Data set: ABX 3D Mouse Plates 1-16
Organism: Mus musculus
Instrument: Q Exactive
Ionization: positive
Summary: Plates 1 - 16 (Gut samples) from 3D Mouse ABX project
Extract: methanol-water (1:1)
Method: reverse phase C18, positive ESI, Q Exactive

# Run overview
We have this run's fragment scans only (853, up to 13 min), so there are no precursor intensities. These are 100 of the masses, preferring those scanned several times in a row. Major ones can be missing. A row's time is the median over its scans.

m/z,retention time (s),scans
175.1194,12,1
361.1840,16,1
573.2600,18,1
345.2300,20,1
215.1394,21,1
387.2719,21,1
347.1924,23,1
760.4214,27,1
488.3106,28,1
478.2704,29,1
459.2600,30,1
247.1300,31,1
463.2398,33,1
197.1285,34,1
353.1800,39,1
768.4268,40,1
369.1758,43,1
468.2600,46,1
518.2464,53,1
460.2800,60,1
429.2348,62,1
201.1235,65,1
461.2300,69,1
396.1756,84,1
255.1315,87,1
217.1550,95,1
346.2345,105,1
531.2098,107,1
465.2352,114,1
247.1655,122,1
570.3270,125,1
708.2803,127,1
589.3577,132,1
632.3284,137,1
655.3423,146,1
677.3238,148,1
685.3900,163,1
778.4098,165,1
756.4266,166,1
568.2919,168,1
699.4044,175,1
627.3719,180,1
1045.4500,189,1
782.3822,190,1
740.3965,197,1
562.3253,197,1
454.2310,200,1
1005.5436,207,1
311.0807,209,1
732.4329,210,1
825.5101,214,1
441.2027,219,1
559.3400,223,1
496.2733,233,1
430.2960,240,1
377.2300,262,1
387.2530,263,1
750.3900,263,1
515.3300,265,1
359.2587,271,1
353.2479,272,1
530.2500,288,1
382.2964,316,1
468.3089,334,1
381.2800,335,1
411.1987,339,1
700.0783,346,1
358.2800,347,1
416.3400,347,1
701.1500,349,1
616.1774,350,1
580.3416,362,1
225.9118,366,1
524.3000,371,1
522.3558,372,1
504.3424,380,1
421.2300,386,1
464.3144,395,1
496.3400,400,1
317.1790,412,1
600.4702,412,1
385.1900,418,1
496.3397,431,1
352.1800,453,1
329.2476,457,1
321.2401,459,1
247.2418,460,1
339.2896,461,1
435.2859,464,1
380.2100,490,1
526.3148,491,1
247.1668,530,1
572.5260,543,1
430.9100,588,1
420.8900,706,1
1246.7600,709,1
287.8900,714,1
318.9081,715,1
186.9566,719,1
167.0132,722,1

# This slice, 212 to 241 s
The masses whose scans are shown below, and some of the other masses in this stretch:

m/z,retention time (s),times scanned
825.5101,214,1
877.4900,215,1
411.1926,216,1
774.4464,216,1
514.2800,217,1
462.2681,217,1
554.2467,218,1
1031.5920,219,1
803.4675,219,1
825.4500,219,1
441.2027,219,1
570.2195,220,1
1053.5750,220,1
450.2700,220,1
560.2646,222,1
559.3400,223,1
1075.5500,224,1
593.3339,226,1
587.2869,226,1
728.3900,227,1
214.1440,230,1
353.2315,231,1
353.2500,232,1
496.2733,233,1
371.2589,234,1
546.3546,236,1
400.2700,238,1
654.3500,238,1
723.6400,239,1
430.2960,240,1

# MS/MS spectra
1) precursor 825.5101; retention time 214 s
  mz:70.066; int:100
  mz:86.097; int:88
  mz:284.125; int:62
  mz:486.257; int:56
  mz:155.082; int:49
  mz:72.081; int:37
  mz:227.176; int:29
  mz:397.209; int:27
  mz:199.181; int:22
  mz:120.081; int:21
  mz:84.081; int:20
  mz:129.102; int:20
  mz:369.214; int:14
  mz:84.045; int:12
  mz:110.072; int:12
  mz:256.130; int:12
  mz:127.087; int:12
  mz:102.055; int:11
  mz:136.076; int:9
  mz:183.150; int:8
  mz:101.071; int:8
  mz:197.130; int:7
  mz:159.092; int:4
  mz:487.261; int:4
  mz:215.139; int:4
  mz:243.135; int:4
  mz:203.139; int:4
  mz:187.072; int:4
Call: Ion formula probably C39H69N8O11+. This scan alone may not settle the call.

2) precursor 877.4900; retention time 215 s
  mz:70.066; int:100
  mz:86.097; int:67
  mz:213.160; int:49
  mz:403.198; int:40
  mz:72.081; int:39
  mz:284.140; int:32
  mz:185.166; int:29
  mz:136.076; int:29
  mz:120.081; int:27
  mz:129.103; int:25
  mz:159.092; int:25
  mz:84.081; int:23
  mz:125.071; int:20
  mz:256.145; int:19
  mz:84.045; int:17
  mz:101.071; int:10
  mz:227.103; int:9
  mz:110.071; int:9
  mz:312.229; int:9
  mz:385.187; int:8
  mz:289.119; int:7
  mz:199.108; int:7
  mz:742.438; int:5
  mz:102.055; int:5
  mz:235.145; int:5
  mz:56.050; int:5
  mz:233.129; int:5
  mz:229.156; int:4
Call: Low-mass fragments fit 136.076 C8H10NO+, 120.081 C8H10N+, 86.097 C5H12N+, 72.081 C4H10N+, 70.066 C4H8N+. Commonly read as 136.076 (tyrosine immonium), 120.081 (phenylalanine immonium), 86.097 (leucine or isoleucine immonium), though other structures fit. No formula scored well. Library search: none.

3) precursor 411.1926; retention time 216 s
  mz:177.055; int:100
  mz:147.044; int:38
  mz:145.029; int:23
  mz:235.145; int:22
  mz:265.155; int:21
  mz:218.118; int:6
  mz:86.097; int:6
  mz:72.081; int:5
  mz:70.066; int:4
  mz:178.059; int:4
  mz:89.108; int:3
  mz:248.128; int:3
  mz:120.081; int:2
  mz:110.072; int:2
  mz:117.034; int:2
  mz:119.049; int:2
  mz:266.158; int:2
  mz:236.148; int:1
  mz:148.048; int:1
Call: Peaks explained: 177.055 C10H9O3+, 147.044 C9H7O2+. Likely COc1cc(C=CC(=O)NCCCCNC(=O)C=Cc2ccc(O)cc2)ccc1O (C23H26N2O5, [M+H]+).
Chance of each structure for C23H26N2O5 [M+H]+:
  COc1cc(C=CC(=O)NCCCCNC(=O)C=Cc2ccc(O)cc2)ccc1O 0.72
  Coumaroyl feruloylputrescine, COc1cc(C=CC(=O)N(CCCCN)C(=O)C=Cc2ccc(O)cc2)ccc1O 0.04
  something else 0.24

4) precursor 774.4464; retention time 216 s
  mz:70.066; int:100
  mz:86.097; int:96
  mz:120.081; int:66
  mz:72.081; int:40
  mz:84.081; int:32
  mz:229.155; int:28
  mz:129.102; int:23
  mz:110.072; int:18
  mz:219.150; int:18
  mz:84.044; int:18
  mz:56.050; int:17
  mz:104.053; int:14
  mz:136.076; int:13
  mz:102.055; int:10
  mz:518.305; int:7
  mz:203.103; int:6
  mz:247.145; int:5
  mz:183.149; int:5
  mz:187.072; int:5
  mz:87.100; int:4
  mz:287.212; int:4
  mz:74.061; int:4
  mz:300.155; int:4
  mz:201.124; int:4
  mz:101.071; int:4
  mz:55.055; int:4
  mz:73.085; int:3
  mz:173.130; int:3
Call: Low-mass fragments fit 120.081 C8H10N+, 86.097 C5H12N+, 84.081 C5H10N+, 72.081 C4H10N+, 70.066 C4H8N+. Commonly read as 120.081 (phenylalanine immonium), 86.097 (leucine or isoleucine immonium), 84.081 (lysine or pipecolate immonium), though other structures fit. No formula scored well. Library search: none.

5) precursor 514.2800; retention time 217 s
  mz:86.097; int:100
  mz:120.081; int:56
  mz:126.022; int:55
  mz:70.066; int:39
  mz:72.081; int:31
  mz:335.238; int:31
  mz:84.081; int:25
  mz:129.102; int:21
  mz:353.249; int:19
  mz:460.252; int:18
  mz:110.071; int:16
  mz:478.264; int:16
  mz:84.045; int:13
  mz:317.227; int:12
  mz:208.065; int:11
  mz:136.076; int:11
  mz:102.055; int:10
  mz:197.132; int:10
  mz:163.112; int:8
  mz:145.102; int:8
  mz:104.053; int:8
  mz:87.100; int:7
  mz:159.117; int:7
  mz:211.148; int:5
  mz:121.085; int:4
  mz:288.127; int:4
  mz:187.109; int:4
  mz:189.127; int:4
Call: Low-mass fragments fit 120.081 C8H10N+, 86.097 C5H12N+, 84.081 C5H10N+, 72.081 C4H10N+, 70.066 C4H8N+. Commonly read as 120.081 (phenylalanine immonium), 86.097 (leucine or isoleucine immonium), 84.081 (lysine or pipecolate immonium), though other structures fit. No formula scored well. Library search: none.

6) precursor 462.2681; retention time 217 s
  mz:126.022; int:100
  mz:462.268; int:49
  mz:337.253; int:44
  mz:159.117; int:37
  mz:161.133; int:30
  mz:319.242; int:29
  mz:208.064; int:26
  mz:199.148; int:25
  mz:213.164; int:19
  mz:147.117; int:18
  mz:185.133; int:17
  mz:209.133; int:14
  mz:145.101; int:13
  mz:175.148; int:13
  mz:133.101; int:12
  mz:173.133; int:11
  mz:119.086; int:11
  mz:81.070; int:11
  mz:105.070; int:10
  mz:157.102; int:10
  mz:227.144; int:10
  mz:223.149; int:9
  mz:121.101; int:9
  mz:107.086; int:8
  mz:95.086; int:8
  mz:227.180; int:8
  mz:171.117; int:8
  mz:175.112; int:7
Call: Peaks explained: 337.253 C24H33O+, 126.022 C2H8NO3S+. Ion formula probably C26H40NO4S+.

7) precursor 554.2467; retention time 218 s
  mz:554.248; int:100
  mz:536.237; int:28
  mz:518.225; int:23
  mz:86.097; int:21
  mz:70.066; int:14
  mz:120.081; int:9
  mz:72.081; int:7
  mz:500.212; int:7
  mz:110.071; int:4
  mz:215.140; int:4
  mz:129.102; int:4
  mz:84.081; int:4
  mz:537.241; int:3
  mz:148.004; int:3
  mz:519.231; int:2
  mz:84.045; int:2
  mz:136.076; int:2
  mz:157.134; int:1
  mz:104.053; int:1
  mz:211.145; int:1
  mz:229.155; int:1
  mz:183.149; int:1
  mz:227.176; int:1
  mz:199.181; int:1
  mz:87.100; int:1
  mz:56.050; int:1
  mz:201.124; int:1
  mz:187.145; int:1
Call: Mass differences fit H2O to 536.237, 2 H2O to 518.225. Low-mass fragments fit 120.081 C8H10N+, 110.071 C5H8N3+, 86.097 C5H12N+, 72.081 C4H10N+, 70.066 C4H8N+. Commonly read as 120.081 (phenylalanine immonium), 110.071 (histidine immonium), 86.097 (leucine or isoleucine immonium), though other structures fit. No formula scored well. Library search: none.

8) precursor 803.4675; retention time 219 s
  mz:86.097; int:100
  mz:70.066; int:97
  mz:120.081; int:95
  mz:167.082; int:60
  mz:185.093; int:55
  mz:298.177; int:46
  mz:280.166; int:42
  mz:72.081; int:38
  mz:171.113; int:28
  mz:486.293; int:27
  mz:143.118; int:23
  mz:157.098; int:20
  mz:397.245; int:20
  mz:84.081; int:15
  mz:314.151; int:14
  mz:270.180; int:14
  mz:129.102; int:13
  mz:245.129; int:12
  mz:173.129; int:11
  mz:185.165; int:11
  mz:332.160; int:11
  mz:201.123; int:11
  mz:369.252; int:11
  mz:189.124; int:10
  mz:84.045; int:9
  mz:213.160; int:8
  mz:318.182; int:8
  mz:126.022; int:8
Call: Ion formula probably C39H63N8O10+.

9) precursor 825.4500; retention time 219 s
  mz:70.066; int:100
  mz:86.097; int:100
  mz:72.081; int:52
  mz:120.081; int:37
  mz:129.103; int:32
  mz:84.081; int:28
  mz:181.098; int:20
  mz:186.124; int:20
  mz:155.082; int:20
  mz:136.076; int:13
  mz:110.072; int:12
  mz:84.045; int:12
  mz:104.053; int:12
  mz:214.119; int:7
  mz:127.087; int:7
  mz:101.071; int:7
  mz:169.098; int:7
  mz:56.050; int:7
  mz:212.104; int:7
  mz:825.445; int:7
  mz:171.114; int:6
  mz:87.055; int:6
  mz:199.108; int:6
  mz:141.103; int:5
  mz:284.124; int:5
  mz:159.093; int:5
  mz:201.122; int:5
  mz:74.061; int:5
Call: Ion formula probably C41H61N8O10+. This scan alone may not settle the call.

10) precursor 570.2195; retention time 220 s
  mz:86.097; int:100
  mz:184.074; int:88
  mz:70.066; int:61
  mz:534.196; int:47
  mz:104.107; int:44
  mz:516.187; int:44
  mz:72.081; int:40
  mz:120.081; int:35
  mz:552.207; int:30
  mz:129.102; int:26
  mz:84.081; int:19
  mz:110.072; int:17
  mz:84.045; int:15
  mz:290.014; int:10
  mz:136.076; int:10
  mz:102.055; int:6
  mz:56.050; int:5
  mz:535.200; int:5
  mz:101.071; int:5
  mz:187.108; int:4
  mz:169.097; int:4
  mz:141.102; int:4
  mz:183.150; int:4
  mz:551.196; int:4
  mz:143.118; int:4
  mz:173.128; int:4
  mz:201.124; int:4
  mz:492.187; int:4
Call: Mass differences fit 3 H2O to 516.187. Low-mass fragments fit 120.081 C8H10N+, 104.107 C5H14NO+, 86.097 C5H12N+, 72.081 C4H10N+, 70.066 C4H8N+. Commonly read as 120.081 (phenylalanine immonium), 104.107 (choline), 70.066 (proline immonium), though other structures fit. No formula scored well. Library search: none.

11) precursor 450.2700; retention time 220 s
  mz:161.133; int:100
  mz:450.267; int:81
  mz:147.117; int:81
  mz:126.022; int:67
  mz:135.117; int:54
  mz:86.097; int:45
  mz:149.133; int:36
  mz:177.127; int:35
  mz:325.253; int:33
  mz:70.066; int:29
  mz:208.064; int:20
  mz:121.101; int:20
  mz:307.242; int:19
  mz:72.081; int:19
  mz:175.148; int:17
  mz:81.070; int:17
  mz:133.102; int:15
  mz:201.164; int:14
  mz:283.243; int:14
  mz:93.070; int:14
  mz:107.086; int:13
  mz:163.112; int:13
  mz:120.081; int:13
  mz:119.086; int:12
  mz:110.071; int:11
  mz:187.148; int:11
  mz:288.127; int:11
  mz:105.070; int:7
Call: Assigned ions: 161.133 C12H17+, 149.133 C11H17+, 147.117 C11H15+, 135.117 C10H15+, 126.022 C2H8NO3S+, 86.097 C5H12N+. Tentatively CC(CC(=O)NCCS(=O)(=O)O)C1CCC2C3C(O)CC4CC(O)CCC4(C)C3CCC12C or a related isomer (C25H43NO6S, [M+H-2H2O]+).

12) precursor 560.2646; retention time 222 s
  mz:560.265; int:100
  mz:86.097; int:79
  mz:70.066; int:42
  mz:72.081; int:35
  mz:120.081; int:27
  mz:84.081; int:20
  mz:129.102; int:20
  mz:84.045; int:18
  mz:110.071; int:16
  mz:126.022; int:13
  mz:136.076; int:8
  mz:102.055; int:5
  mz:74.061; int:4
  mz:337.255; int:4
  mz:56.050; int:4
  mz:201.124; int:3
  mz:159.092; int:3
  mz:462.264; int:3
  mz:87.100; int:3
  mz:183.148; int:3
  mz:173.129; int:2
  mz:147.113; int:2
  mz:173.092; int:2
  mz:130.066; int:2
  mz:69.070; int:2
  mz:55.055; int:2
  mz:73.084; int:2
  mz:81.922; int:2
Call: Low-mass fragments fit 120.081 C8H10N+, 86.097 C5H12N+, 84.081 C5H10N+, 72.081 C4H10N+, 70.066 C4H8N+. Commonly read as 120.081 (phenylalanine immonium), 86.097 (leucine or isoleucine immonium), 84.081 (lysine or pipecolate immonium), though other structures fit. No formula scored well. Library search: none.

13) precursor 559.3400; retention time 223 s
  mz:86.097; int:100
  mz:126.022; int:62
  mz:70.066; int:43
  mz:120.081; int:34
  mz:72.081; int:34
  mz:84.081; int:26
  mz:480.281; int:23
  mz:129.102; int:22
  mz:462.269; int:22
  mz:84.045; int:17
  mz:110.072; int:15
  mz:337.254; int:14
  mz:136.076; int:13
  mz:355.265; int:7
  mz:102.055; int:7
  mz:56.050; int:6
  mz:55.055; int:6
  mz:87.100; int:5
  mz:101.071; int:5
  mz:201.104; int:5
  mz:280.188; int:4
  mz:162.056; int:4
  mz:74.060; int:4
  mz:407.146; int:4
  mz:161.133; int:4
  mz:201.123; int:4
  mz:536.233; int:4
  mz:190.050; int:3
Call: Low-mass fragments fit 120.081 C8H10N+, 86.097 C5H12N+, 84.081 C5H10N+, 72.081 C4H10N+, 70.066 C4H8N+. Commonly read as 120.081 (phenylalanine immonium), 86.097 (leucine or isoleucine immonium), 84.081 (lysine or pipecolate immonium), though other structures fit. No formula scored well. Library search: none.

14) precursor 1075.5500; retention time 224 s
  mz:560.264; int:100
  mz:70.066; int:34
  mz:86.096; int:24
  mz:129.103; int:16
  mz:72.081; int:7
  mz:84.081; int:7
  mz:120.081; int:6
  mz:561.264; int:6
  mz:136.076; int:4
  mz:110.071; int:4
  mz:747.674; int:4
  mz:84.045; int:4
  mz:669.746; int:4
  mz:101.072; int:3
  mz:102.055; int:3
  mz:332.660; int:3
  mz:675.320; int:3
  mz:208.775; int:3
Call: Low-mass fragments fit 129.103 C6H13N2O+, 86.096 C5H12N+, 84.081 C5H10N+, 72.081 C4H10N+, 70.066 C4H8N+. Commonly read as 86.096 (leucine or isoleucine immonium), 70.066 (proline immonium), though other structures fit. No formula scored well. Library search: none.

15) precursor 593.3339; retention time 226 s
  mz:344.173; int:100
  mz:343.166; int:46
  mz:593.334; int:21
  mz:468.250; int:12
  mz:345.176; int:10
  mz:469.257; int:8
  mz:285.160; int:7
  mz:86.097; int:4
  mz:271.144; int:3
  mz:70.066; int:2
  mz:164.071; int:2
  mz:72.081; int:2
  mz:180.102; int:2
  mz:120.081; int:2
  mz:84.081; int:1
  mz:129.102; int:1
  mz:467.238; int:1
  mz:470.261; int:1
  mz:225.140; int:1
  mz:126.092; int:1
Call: Ion C33H45N4O6+, likely [M+H]+ of C33H44N4O6; structure open.
Chance of each structure for C33H44N4O6 [M+H]+:
  CCC1=C(C)C(Cc2[nH]c(C=C3N=C(CC4NC(=O)C(C)C4CC)C(C)=C3CCC(=O)O)c(CCC(=O)O)c2C)NC1=O (in silico) 0.16
  something else 0.84

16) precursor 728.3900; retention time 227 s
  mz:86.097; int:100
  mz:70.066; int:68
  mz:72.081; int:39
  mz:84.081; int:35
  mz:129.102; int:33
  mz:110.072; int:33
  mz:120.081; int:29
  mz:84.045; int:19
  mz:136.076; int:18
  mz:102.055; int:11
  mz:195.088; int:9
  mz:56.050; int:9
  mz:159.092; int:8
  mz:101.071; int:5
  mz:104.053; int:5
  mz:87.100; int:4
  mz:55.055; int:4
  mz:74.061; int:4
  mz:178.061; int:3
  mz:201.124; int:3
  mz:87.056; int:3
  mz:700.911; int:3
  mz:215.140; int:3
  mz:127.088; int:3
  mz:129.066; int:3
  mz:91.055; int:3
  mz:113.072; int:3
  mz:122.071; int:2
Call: Low-mass fragments fit 129.102 C6H13N2O+, 86.097 C5H12N+, 84.081 C5H10N+, 72.081 C4H10N+, 70.066 C4H8N+. Commonly read as 86.097 (leucine or isoleucine immonium), 84.081 (lysine or pipecolate immonium), 70.066 (proline immonium), though other structures fit. No formula scored well. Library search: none.

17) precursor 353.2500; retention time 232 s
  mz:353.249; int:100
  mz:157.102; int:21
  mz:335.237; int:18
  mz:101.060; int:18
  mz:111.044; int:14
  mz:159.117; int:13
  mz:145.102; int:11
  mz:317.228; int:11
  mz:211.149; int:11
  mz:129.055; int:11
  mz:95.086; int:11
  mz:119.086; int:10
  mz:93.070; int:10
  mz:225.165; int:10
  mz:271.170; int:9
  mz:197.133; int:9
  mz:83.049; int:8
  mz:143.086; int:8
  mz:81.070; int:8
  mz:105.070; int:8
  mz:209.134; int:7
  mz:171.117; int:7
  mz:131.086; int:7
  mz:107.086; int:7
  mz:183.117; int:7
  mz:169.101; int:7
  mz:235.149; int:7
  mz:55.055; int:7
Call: Mass differences fit 2 H2O to 317.228. Low-mass fragments fit 157.102 C12H13+, 145.102 C11H13+, 129.055 C6H9O3+, 111.044 C6H7O2+, 101.060 C5H9O2+. No formula scored well. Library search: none.

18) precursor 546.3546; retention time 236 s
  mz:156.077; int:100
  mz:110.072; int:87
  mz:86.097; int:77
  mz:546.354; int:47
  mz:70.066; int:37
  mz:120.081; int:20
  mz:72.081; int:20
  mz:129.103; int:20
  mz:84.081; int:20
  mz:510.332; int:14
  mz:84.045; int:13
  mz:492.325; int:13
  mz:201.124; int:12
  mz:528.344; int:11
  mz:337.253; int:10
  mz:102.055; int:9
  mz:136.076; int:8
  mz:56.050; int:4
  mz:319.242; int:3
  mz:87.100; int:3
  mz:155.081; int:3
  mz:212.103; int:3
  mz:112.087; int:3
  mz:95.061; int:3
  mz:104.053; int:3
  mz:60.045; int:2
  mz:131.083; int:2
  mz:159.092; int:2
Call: Mass differences fit H2O to 528.344. Fragments: 156.077 C6H10N3O2+, 110.072 C5H8N3+, 86.097 C5H12N+. [M+H]+ of C30H47N3O6; best candidate, uncertain: His-CA, CC(CCC(=O)NC(Cc1cnc[nH]1)C(=O)O)C1CCC2C3C(O)CC4CC(O)CCC4(C)C3CC(O)C12C. Class: Steroids and steroid derivatives.
Chance of each structure for C30H47N3O6 [M+H]+:
  His-CA, CC(CCC(=O)NC(Cc1cnc[nH]1)C(=O)O)C1CCC2C3C(O)CC4CC(O)CCC4(C)C3CC(O)C12C 0.51
  His-bMCA, CC(CCC(=O)NC(Cc1cnc[nH]1)C(=O)O)C1CCC2C3C(O)C(O)C4CC(O)CCC4(C)C3CCC12C (in silico) 0.05
  something else 0.44

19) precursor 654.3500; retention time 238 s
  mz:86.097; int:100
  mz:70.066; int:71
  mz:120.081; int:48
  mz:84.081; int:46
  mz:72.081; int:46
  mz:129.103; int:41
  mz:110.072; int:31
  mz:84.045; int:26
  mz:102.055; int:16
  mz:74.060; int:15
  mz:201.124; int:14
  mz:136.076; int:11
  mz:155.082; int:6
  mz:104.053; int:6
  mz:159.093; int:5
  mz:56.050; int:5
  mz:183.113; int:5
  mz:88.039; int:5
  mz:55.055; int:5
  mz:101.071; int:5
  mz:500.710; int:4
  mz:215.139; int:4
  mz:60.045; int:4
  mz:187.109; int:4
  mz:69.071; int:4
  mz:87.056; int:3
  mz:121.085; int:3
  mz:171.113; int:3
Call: Low-mass fragments fit 120.081 C8H10N+, 86.097 C5H12N+, 84.081 C5H10N+, 72.081 C4H10N+, 70.066 C4H8N+. Commonly read as 120.081 (phenylalanine immonium), 86.097 (leucine or isoleucine immonium), 84.081 (lysine or pipecolate immonium), though other structures fit. No formula scored well. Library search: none.

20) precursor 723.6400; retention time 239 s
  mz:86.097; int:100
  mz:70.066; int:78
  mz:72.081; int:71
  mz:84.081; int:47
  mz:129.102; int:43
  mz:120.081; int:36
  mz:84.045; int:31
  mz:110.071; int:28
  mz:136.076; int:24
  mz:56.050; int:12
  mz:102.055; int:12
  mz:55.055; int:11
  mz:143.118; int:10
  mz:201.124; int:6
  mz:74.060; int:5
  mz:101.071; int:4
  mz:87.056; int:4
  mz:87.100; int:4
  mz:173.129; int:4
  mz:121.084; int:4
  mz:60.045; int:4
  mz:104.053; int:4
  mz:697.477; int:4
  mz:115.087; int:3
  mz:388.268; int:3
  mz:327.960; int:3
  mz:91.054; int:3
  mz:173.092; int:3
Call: Low-mass fragments fit 129.102 C6H13N2O+, 86.097 C5H12N+, 84.081 C5H10N+, 72.081 C4H10N+, 70.066 C4H8N+. Commonly read as 86.097 (leucine or isoleucine immonium), 84.081 (lysine or pipecolate immonium), 70.066 (proline immonium), though other structures fit. Ranked ion formulas (unconfirmed): C47H83N2O3+, score 0.31. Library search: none.

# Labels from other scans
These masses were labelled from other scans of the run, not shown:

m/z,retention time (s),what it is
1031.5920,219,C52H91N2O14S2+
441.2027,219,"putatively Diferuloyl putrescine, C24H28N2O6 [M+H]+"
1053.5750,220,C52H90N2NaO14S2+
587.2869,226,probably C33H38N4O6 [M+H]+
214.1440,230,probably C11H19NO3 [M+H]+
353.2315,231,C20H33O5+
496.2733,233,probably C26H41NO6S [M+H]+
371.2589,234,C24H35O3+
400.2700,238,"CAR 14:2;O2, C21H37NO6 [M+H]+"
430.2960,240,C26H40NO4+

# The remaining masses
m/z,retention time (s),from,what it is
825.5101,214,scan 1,tentatively C39H69N8O11+
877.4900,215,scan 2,unknown
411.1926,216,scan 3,"likely COc1cc(C=CC(=O)NCCCCNC(=O)C=Cc2ccc(O)cc2)ccc1O, C23H26N2O5 [M+H]+"
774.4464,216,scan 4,unknown
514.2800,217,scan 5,unknown
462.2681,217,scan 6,tentatively C26H40NO4S+
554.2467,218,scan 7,unknown
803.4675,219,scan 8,tentatively C39H63N8O10+
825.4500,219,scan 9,tentatively C41H61N8O10+
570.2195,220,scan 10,unknown
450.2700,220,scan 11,"tentatively CC(CC(=O)NCCS(=O)(=O)O)C1CCC2C3C(O)CC4CC(O)CCC4(C)C3CCC12C or an isomer, C25H43NO6S [M+H-2H2O]+"
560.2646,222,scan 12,unknown
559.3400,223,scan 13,unknown
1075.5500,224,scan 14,unknown
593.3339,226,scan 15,probably C33H44N4O6 [M+H]+
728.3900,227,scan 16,unknown
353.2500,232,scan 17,unknown
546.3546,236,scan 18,"tentatively His-CA, C30H47N3O6 [M+H]+"
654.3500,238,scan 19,unknown
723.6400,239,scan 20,unknown